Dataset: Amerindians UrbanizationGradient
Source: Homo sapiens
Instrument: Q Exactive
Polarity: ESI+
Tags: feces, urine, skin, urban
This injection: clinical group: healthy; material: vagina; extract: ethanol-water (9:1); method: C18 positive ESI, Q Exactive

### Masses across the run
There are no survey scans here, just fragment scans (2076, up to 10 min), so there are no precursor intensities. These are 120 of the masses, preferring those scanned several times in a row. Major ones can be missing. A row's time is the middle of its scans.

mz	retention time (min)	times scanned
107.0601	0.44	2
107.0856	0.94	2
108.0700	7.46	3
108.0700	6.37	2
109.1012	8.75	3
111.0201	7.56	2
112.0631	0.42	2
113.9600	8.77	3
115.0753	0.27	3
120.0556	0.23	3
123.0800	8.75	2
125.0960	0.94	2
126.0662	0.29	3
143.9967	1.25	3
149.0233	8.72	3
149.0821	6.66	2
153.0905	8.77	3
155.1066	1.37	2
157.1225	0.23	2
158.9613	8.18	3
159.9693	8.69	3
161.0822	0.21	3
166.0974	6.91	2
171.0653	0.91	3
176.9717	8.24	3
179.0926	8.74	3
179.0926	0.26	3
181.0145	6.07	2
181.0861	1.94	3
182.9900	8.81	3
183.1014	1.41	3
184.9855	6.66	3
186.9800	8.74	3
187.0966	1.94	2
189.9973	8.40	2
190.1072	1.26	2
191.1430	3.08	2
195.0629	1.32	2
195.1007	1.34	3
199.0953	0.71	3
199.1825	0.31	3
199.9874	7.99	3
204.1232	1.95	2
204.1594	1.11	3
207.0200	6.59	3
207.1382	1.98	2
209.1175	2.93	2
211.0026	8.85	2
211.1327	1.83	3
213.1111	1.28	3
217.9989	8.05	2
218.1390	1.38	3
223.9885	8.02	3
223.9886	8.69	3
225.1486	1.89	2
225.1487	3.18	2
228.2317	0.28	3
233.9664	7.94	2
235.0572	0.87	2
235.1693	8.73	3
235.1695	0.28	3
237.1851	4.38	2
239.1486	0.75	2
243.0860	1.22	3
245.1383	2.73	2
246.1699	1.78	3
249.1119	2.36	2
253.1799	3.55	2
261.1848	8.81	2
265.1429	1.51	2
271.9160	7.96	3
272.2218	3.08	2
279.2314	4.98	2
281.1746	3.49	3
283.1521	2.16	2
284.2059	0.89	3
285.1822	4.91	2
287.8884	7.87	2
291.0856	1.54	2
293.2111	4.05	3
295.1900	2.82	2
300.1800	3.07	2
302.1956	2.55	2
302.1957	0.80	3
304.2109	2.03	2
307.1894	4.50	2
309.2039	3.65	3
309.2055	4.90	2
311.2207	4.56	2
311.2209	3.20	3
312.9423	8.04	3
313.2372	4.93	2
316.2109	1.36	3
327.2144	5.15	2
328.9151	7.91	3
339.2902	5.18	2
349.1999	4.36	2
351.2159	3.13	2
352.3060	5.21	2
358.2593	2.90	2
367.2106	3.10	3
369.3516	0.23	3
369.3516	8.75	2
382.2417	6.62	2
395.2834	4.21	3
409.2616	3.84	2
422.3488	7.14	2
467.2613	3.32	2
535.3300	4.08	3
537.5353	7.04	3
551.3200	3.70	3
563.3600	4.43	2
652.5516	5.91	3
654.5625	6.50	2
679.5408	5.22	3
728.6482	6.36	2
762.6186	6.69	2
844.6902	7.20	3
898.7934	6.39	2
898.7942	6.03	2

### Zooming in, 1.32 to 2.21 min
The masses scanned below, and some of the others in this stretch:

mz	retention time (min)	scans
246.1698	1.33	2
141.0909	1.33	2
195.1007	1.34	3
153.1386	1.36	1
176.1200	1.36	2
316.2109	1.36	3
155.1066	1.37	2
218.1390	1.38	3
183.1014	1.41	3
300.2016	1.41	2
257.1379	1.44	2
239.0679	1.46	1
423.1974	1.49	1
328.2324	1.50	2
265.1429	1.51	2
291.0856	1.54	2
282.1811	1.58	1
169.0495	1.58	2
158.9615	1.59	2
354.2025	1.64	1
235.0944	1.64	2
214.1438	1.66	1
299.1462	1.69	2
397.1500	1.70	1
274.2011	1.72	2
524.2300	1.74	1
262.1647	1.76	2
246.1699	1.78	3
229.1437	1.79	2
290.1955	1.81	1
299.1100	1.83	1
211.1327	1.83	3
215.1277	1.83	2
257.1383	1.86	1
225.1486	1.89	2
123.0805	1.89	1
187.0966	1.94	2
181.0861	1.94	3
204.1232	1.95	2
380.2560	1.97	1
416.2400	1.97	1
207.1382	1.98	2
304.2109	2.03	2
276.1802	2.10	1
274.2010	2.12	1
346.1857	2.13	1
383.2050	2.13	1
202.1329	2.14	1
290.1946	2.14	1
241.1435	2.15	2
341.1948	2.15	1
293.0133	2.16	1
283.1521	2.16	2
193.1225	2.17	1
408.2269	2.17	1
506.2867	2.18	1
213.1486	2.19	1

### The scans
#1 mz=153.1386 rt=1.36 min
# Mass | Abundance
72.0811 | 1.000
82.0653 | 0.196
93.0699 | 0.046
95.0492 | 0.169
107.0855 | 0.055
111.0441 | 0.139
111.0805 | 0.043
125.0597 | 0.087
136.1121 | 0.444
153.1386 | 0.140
Ion formula C9H17N2+; adduct and structure open. Confidence 1.00.
Peak assignments:
- 72.0811 C4H10N+ loss of C5H7N
- 82.0653 C5H8N+ loss of C4H9N
- 93.0699 C7H9+ loss of C2H8N2
- 107.0855 C8H11+ loss of CH6N2
- 136.1121 C9H14N+ loss of NH3
- 153.1386 precursor

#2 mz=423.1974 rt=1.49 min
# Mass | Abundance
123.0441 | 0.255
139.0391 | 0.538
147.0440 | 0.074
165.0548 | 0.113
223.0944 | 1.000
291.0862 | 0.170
Ion formula C20H32NaO8+; adduct and structure open. Confidence 0.95.
Peak assignments:
- 123.0441 C7H7O2+
- 139.0391 C7H7O3+
- 147.0440 C9H7O2+
- 165.0548 C9H9O3+
- 223.0944 C10H16NaO4+
- 291.0862 C13H16NaO6+

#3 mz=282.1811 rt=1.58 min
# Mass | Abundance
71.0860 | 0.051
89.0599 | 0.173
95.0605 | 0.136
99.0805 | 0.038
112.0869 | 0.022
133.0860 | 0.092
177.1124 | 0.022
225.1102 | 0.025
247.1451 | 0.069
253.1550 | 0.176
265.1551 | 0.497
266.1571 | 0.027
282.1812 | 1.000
Ion formula C14H24N3O3+; adduct and structure open. Confidence 0.97.
Candidates for C14H23N3O3 [M+H]+, with the chance of each:
- O=C(O)CCCCCCCC(=O)NCCc1cnc[nH]1 (in silico): 0.12
- 3-(1H-imidazol-5-yl)-2-(octanoylamino)propanoic acid, CCCCCCCC(=O)NC(Cc1cnc[nH]1)C(=O)O: 0.06
- His-C8:0, CCCCCCCC(=O)NC(Cc1ncc[nH]1)C(=O)O: 0.05
- other: 0.77
Peak assignments:
- 71.0860 C5H11+
- 95.0605 C5H7N2+
- 99.0805 C6H11O+
- 112.0869 C5H10N3+
- 247.1451 C14H19N2O2+ loss of H2O + NH3
- 253.1550 C13H21N2O3+ loss of CH3N
- 265.1551 C14H21N2O3+ loss of NH3
- 282.1812 precursor

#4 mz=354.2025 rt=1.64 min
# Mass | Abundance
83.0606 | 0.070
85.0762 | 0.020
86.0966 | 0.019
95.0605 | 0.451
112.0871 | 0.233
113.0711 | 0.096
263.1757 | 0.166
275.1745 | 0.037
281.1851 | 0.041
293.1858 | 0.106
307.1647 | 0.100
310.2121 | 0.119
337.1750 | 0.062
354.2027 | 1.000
Ion formula probably C17H28N3O5+. Confidence 0.72.
Peak assignments:
- 83.0606 C4H7N2+
- 85.0762 C4H9N2+
- 86.0966 C5H12N+
- 95.0605 C5H7N2+
- 112.0871 C5H10N3+
- 113.0711 C5H9N2O+
- 263.1757 C15H23N2O2+ loss of C2H5NO3
- 275.1745 C16H23N2O2+ loss of CH5NO3
- 281.1851 C15H25N2O3+ loss of C2H3NO2
- 293.1858 C16H25N2O3+ loss of CH3NO2
- 307.1647 C16H23N2O4+ loss of CH5NO
- 310.2121 C16H28N3O3+ loss of CO2
- 337.1750 C17H25N2O5+ loss of NH3
- 354.2027 precursor

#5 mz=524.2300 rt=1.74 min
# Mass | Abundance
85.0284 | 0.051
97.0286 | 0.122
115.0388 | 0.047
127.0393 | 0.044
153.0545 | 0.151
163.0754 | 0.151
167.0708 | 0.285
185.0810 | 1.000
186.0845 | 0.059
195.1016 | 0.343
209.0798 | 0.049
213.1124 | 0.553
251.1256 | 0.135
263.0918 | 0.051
Ion C22H38NO13+, likely [M+NH4]+ of C22H34O13; structure open. Confidence 0.96.
Peak assignments:
- 85.0284 C4H5O2+
- 97.0286 C5H5O2+
- 115.0388 C5H7O3+
- 127.0393 C6H7O3+
- 153.0545 C8H9O3+
- 163.0754 C10H11O2+
- 167.0708 C9H11O3+
- 185.0810 C9H13O4+
- 195.1016 C11H15O3+
- 209.0798 C11H13O4+
- 213.1124 C11H17O4+
- 263.0918 C14H15O5+

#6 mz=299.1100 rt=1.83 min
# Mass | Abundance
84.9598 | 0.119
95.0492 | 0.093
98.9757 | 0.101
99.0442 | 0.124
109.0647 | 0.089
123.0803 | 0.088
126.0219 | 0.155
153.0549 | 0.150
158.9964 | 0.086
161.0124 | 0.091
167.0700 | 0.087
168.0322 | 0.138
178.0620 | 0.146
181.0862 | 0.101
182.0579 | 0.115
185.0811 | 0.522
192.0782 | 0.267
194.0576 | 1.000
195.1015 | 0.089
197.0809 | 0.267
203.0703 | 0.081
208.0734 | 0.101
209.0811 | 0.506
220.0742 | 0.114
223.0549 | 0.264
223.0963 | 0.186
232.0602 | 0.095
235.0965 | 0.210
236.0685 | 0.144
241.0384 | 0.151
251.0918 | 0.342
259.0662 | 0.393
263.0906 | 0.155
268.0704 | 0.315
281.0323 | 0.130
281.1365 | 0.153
Ion formula C14H19O7+; adduct and structure open. Confidence 0.98.
Peak assignments:
- 95.0492 C6H7O+
- 99.0442 C5H7O2+
- 109.0647 C7H9O+
- 153.0549 C8H9O3+
- 167.0700 C9H11O3+
- 178.0620 C10H10O3+•
- 181.0862 C10H13O3+
- 182.0579 C9H10O4+•
- 185.0811 C9H13O4+
- 192.0782 C11H12O3+•
- 194.0576 C10H10O4+•
- 195.1015 C11H15O3+
- 197.0809 C10H13O4+
- 203.0703 C12H11O3+
- 208.0734 C11H12O4+•
- 209.0811 C11H13O4+ loss of C3H6O3
- 220.0742 C12H12O4+•
- 223.0963 C12H15O4+ loss of C2H4O3
- 235.0965 C13H15O4+ loss of CH2O2 + H2O
- 236.0685 C12H12O5+•
- 251.0918 C13H15O5+ loss of CH4O2
- 263.0906 C14H15O5+ loss of 2 H2O

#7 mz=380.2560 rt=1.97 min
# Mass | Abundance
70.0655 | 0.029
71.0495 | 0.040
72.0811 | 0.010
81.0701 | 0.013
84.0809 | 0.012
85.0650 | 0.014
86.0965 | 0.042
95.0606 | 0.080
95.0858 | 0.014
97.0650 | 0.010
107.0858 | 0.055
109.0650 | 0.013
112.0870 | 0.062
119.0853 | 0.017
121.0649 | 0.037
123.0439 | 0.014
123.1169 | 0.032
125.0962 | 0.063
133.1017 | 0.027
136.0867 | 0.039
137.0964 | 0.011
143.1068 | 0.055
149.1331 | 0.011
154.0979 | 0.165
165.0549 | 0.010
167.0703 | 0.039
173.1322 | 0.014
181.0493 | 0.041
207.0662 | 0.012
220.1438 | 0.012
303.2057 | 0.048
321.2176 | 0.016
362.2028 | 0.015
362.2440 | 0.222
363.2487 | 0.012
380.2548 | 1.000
Small ions: 173.1322 C13H17+, 149.1331 C11H17+, 136.0867 C7H10N3+, 123.1169 C9H15+, 119.0853 C9H11+, 107.0858 C8H11+, 95.0858 C7H11+, 95.0606 C5H7N2+, 86.0965 C5H12N+, 84.0809 C5H10N+, 81.0701 C6H9+, 70.0655 C4H8N+. Ranked ion formulas (unconfirmed): C20H34N3O4+ 0.39.

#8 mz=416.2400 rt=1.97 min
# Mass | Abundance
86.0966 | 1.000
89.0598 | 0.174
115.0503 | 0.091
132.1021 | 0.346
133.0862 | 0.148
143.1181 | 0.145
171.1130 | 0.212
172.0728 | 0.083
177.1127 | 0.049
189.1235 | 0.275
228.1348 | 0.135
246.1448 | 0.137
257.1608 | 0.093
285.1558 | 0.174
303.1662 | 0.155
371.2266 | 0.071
Ion formula probably C19H34N3O7+. This ion alone may not settle the call. Confidence 0.57.
Peak assignments:
- 86.0966 C5H12N+
- 89.0598 C4H9O2+
- 115.0503 C4H7N2O2+
- 132.1021 C6H14NO2+
- 143.1181 C7H15N2O+
- 171.1130 C8H15N2O2+
- 172.0728 C6H10N3O3+
- 177.1127 C8H17O4+
- 189.1235 C8H17N2O3+
- 228.1348 C10H18N3O3+
- 246.1448 C10H20N3O4+
- 285.1558 C14H23NO5+•

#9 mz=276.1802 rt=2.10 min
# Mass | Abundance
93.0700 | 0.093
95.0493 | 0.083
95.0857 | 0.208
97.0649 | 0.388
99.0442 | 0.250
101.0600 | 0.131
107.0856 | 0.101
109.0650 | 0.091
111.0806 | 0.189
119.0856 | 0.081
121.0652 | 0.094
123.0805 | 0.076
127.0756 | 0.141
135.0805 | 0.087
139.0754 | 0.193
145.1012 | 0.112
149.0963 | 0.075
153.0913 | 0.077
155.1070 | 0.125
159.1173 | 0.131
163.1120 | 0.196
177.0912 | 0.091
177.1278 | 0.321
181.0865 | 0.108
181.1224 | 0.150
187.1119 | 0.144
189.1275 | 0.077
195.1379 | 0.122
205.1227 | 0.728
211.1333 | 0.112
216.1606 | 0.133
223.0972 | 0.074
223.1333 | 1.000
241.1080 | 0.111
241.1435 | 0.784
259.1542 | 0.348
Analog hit: a known compound | NC(CCCCCC(=O)O)CCCCC(=O)O | [M+H]+ | delta +30.0106 | +CH2O. 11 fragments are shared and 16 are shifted. That gives C13H25NO5 ([M+H]+). The scaffold is a hypothesis.
Peak assignments:
- 93.0700 C7H9+
- 95.0493 C6H7O+
- 95.0857 C7H11+
- 97.0649 C6H9O+
- 101.0600 C5H9O2+
- 107.0856 C8H11+
- 109.0650 C7H9O+
- 111.0806 C7H11O+
- 119.0856 C9H11+
- 121.0652 C8H9O+
- 127.0756 C7H11O2+
- 135.0805 C9H11O+
- 139.0754 C8H11O2+
- 149.0963 C10H13O+
- 163.1120 C11H15O+
- 177.0912 C11H13O2+
- 177.1278 C12H17O+
- 181.1224 C11H17O2+
- 187.1119 C13H15O+
- 195.1379 C12H19O2+
- 205.1227 C13H17O2+
- 211.1333 C12H19O3+
- 223.1333 C13H19O3+ loss of 2 H2O + NH3
- 241.1435 C13H21O4+ loss of H2O + NH3
- 259.1542 C13H23O5+ loss of NH3

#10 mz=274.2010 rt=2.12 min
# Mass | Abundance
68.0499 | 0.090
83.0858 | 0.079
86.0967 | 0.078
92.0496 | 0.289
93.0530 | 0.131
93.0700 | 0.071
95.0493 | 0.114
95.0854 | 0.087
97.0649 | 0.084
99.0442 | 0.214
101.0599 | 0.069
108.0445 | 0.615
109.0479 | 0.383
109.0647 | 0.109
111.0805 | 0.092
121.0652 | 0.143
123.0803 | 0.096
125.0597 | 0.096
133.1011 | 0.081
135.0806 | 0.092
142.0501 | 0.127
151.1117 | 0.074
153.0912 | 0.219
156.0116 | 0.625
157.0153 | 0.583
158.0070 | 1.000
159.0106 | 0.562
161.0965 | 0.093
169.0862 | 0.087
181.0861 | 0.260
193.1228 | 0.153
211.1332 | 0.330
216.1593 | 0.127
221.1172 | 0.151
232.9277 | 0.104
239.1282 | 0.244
Ion formula probably C14H28NO4+. This scan alone may not settle the call. Some main peaks are unassigned, so the spectrum may be mixed.

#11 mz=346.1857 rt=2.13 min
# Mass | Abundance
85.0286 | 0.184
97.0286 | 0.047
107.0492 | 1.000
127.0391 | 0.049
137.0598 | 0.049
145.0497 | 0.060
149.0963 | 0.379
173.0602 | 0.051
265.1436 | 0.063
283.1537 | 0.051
[M+NH4]+ of C16H24O7; a weak lead is Rhododendrin, CC(CCc1ccc(O)cc1)OC1OC(CO)C(O)C(O)C1O or something close to it. Confidence 0.69. Class: Fatty Acyls.
Peak assignments:
- 85.0286 C4H5O2+
- 97.0286 C5H5O2+
- 107.0492 C7H7O+
- 127.0391 C6H7O3+
- 137.0598 C8H9O2+
- 145.0497 C6H9O4+
- 149.0963 C10H13O+
- 173.0602 C11H9O2+
- 265.1436 C15H21O4+
- 283.1537 C15H23O5+ loss of CH5NO2

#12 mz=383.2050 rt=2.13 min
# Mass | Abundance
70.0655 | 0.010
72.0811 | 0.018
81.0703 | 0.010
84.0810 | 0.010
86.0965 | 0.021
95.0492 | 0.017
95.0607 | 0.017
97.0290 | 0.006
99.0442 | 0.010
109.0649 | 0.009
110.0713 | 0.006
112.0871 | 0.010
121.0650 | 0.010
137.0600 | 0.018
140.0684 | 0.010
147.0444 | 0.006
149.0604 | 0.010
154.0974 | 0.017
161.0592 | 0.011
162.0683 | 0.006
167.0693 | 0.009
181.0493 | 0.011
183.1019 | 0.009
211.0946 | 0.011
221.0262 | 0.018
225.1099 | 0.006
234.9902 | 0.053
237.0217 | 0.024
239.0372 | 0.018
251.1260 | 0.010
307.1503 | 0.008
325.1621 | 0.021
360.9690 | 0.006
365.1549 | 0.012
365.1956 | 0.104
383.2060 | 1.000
Mass differences fit H2O to 365.1956. Small ions: 97.0290 C5H5O2+, 95.0607 C5H7N2+, 86.0965 C5H12N+, 84.0810 C5H10N+, 81.0703 C6H9+, 72.0811 C4H10N+, 70.0655 C4H8N+.

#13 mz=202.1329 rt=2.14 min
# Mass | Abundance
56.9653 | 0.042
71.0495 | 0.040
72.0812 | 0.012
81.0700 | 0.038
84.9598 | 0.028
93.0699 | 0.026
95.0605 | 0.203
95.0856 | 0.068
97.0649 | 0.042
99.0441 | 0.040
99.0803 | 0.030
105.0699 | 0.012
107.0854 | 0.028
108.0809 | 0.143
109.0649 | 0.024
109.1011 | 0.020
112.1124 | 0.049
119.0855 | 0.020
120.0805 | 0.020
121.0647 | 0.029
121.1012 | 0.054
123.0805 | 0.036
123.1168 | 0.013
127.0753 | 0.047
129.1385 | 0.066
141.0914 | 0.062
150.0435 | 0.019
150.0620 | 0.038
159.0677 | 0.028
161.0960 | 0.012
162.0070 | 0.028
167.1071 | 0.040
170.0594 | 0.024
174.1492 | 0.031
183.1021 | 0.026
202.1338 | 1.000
Small ions: 129.1385 C7H17N2+, 123.1168 C9H15+, 120.0805 C8H10N+, 119.0855 C9H11+, 112.1124 C7H14N+, 109.1011 C8H13+, 108.0809 C7H10N+, 107.0854 C8H11+, 105.0699 C8H9+, 95.0856 C7H11+, 95.0605 C5H7N2+, 93.0699 C7H9+, 81.0700 C6H9+, 72.0812 C4H10N+.

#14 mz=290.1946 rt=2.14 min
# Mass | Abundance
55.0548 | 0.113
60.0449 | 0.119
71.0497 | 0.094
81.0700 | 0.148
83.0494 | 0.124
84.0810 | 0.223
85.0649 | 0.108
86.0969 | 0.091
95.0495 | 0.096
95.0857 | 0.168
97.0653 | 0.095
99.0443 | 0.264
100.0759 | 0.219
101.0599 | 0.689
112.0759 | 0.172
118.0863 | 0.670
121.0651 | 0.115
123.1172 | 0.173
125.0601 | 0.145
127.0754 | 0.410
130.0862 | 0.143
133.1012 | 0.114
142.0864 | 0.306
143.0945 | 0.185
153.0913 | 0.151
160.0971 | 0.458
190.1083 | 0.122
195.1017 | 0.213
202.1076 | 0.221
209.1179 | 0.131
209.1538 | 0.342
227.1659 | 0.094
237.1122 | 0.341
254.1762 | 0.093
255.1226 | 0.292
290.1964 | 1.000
Ion formula probably C14H28NO5+. This scan alone may not settle the call. Confidence 0.68.
Peak assignments:
- 55.0548 C4H7+
- 60.0449 C2H6NO+
- 71.0497 C4H7O+
- 81.0700 C6H9+
- 83.0494 C5H7O+
- 84.0810 C5H10N+
- 85.0649 C5H9O+
- 86.0969 C5H12N+
- 95.0495 C6H7O+
- 95.0857 C7H11+
- 97.0653 C6H9O+
- 99.0443 C5H7O2+
- 100.0759 C5H10NO+
- 101.0599 C5H9O2+
- 112.0759 C6H10NO+
- 118.0863 C5H12NO2+
- 121.0651 C8H9O+
- 123.1172 C9H15+
- 125.0601 C7H9O2+
- 127.0754 C7H11O2+
- 130.0862 C6H12NO2+
- 142.0864 C7H12NO2+
- 153.0913 C9H13O2+
- 160.0971 C7H14NO3+
- 190.1083 C8H16NO4+
- 195.1017 C11H15O3+
- 202.1076 C9H16NO4+ loss of C5H12O
- 209.1179 C12H17O3+
- 209.1538 C13H21O2+
- 227.1659 C13H23O3+ loss of CH5NO2
- 254.1762 C14H24NO3+ loss of 2 H2O
- 290.1964 precursor

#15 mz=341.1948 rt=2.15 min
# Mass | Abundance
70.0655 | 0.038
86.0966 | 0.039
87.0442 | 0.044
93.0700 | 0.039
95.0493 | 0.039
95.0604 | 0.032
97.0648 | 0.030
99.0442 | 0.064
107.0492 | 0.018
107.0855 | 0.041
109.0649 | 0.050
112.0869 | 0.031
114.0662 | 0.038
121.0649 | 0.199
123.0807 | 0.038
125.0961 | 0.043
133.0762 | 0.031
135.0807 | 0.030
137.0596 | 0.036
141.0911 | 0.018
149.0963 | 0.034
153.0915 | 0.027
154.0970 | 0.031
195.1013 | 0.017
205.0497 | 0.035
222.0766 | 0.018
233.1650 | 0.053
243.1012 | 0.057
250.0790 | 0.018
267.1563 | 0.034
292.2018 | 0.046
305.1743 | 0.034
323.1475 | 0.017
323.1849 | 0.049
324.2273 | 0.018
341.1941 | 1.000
Mass differences fit H2O to 323.1849, 2 H2O to 305.1743. Small ions: 154.0970 C7H12N3O+, 133.0762 C8H9N2+, 107.0855 C8H11+, 95.0604 C5H7N2+, 93.0700 C7H9+, 87.0442 C4H7O2+, 86.0966 C5H12N+, 70.0655 C4H8N+.

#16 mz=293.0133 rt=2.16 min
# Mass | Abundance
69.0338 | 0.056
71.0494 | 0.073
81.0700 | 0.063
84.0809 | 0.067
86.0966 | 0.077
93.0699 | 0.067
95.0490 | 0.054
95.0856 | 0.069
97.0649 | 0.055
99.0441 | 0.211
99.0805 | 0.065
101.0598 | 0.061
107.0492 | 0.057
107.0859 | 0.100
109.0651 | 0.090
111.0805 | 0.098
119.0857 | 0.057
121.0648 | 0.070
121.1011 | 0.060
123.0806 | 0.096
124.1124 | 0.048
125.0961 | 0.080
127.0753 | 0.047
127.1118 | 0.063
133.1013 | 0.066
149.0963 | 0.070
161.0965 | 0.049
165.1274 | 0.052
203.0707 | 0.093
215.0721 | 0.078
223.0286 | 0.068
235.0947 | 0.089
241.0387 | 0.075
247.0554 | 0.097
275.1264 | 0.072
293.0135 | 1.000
Ion formula C9H10N4NaO2S2+; adduct and structure open. This ion alone may not settle the call.

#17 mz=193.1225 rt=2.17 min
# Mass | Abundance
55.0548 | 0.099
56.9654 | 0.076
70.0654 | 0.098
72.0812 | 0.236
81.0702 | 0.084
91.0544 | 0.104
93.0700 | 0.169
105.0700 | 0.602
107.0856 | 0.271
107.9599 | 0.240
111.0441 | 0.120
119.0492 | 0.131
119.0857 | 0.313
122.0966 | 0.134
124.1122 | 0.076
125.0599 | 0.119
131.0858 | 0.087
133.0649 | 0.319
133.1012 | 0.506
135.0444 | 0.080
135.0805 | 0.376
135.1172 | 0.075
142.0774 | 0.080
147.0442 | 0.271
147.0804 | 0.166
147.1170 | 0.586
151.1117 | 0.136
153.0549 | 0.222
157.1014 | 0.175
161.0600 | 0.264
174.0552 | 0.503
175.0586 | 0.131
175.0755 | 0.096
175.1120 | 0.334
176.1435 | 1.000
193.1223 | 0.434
Ion formula C12H17O2+; adduct and structure open. Possibly formed in the source. Confidence 1.00.
Peak assignments:
- 55.0548 C4H7+
- 81.0702 C6H9+
- 91.0544 C7H7+
- 93.0700 C7H9+
- 105.0700 C8H9+ loss of C4H8O2
- 107.0856 C8H11+ loss of C4H6O2
- 111.0441 C6H7O2+ loss of C6H10
- 119.0492 C8H7O+ loss of C4H10O
- 119.0857 C9H11+ loss of C3H6O2
- 125.0599 C7H9O2+ loss of C5H8
- 131.0858 C10H11+ loss of C2H6O2
- 133.0649 C9H9O+ loss of C3H8O
- 135.0444 C8H7O2+ loss of C4H10
- 135.0805 C9H11O+ loss of C3H6O
- 135.1172 C10H15+ loss of C2H2O2
- 147.0804 C10H11O+ loss of C2H6O
- 147.1170 C11H15+ loss of CH2O2
- 151.1117 C10H15O+ loss of C2H2O
- 157.1014 C12H13+ loss of 2 H2O
- 175.1120 C12H15O+ loss of H2O
- 193.1223 precursor

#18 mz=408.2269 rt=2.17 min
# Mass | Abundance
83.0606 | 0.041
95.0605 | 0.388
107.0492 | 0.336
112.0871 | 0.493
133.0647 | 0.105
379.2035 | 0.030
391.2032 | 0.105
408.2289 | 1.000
Ion formula probably C24H30N3O3+. Confidence 0.59.
Peak assignments:
- 83.0606 C4H7N2+
- 95.0605 C5H7N2+
- 107.0492 C7H7O+
- 112.0871 C5H10N3+
- 133.0647 C9H9O+
- 379.2035 C23H27N2O3+ loss of CH3N
- 391.2032 C24H27N2O3+ loss of NH3
- 408.2289 precursor

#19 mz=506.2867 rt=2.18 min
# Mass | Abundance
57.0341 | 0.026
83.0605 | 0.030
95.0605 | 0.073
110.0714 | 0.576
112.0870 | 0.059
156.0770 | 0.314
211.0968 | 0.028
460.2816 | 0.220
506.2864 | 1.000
Ion C26H40N3O7+, likely [M+H]+ of C26H39N3O7; structure open. Confidence 0.85.
Peak assignments:
- 57.0341 C3H5O+
- 83.0605 C4H7N2+
- 95.0605 C5H7N2+
- 110.0714 C5H8N3+
- 112.0870 C5H10N3+
- 156.0770 C6H10N3O2+
- 211.0968 C11H15O4+
- 460.2816 C25H38N3O5+ loss of CH2O2
- 506.2864 precursor

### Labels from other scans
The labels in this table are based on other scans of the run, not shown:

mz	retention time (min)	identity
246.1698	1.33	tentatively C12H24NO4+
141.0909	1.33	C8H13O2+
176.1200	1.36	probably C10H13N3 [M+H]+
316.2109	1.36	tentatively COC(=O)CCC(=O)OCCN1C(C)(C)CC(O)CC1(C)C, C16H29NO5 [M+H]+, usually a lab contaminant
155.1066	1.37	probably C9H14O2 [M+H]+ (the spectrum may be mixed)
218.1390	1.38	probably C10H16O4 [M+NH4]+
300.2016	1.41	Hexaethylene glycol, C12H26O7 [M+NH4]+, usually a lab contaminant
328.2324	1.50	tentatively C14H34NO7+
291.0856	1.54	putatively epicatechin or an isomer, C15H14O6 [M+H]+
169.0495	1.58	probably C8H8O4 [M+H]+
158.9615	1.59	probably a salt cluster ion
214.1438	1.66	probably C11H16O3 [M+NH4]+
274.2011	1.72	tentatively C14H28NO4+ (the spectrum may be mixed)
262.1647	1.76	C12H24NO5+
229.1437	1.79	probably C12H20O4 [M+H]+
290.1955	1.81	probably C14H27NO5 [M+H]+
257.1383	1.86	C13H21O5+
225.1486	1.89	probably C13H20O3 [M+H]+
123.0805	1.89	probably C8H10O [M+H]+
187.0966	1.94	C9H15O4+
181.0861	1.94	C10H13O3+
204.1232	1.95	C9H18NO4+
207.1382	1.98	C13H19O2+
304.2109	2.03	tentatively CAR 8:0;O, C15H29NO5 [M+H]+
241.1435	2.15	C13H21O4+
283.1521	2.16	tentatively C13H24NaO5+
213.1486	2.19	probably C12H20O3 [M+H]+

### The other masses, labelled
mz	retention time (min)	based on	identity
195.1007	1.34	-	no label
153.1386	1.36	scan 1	C9H17N2+
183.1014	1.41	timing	probably [M+H-H2O]+ of the molecule that gives 218.1390 (C10H16O4)
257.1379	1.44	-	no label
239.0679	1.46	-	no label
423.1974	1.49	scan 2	C20H32NaO8+
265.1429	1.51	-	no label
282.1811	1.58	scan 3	C14H24N3O3+
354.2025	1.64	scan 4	tentatively C17H28N3O5+
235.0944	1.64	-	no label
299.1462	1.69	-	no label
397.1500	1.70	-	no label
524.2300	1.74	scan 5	probably C22H34O13 [M+NH4]+
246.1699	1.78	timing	probably [M+NH4]+ of the molecule that gives 229.1437 (C12H20O4)
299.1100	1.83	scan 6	C14H19O7+
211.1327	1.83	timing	probably [M+H-H2O]+ of the molecule that gives 229.1437 (C12H20O4)
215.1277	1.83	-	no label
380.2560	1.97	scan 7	no label
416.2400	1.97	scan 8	tentatively C19H34N3O7+
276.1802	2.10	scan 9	probably C13H25NO5 [M+H]+
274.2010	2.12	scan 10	tentatively C14H28NO4+ (the spectrum may be mixed)
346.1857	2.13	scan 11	tentatively Rhododendrin or an isomer, C16H24O7 [M+NH4]+
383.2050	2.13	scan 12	no label
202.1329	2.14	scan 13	no label
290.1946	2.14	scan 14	tentatively C14H28NO5+
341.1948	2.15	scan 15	no label
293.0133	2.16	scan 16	probably C9H10N4NaO2S2+
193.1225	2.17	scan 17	C12H17O2+
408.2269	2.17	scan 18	tentatively C24H30N3O3+
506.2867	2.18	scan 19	probably C26H39N3O7 [M+H]+

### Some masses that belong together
- At 1.38 min, 2 masses probably come from one molecule, C10H16O4: 218.1390 [M+NH4]+ and 183.1014 [M+H-H2O]+.
- At 1.79 min, 3 masses probably come from one molecule, C12H20O4: 229.1437 [M+H]+, 246.1699 [M+NH4]+ and 211.1327 [M+H-H2O]+.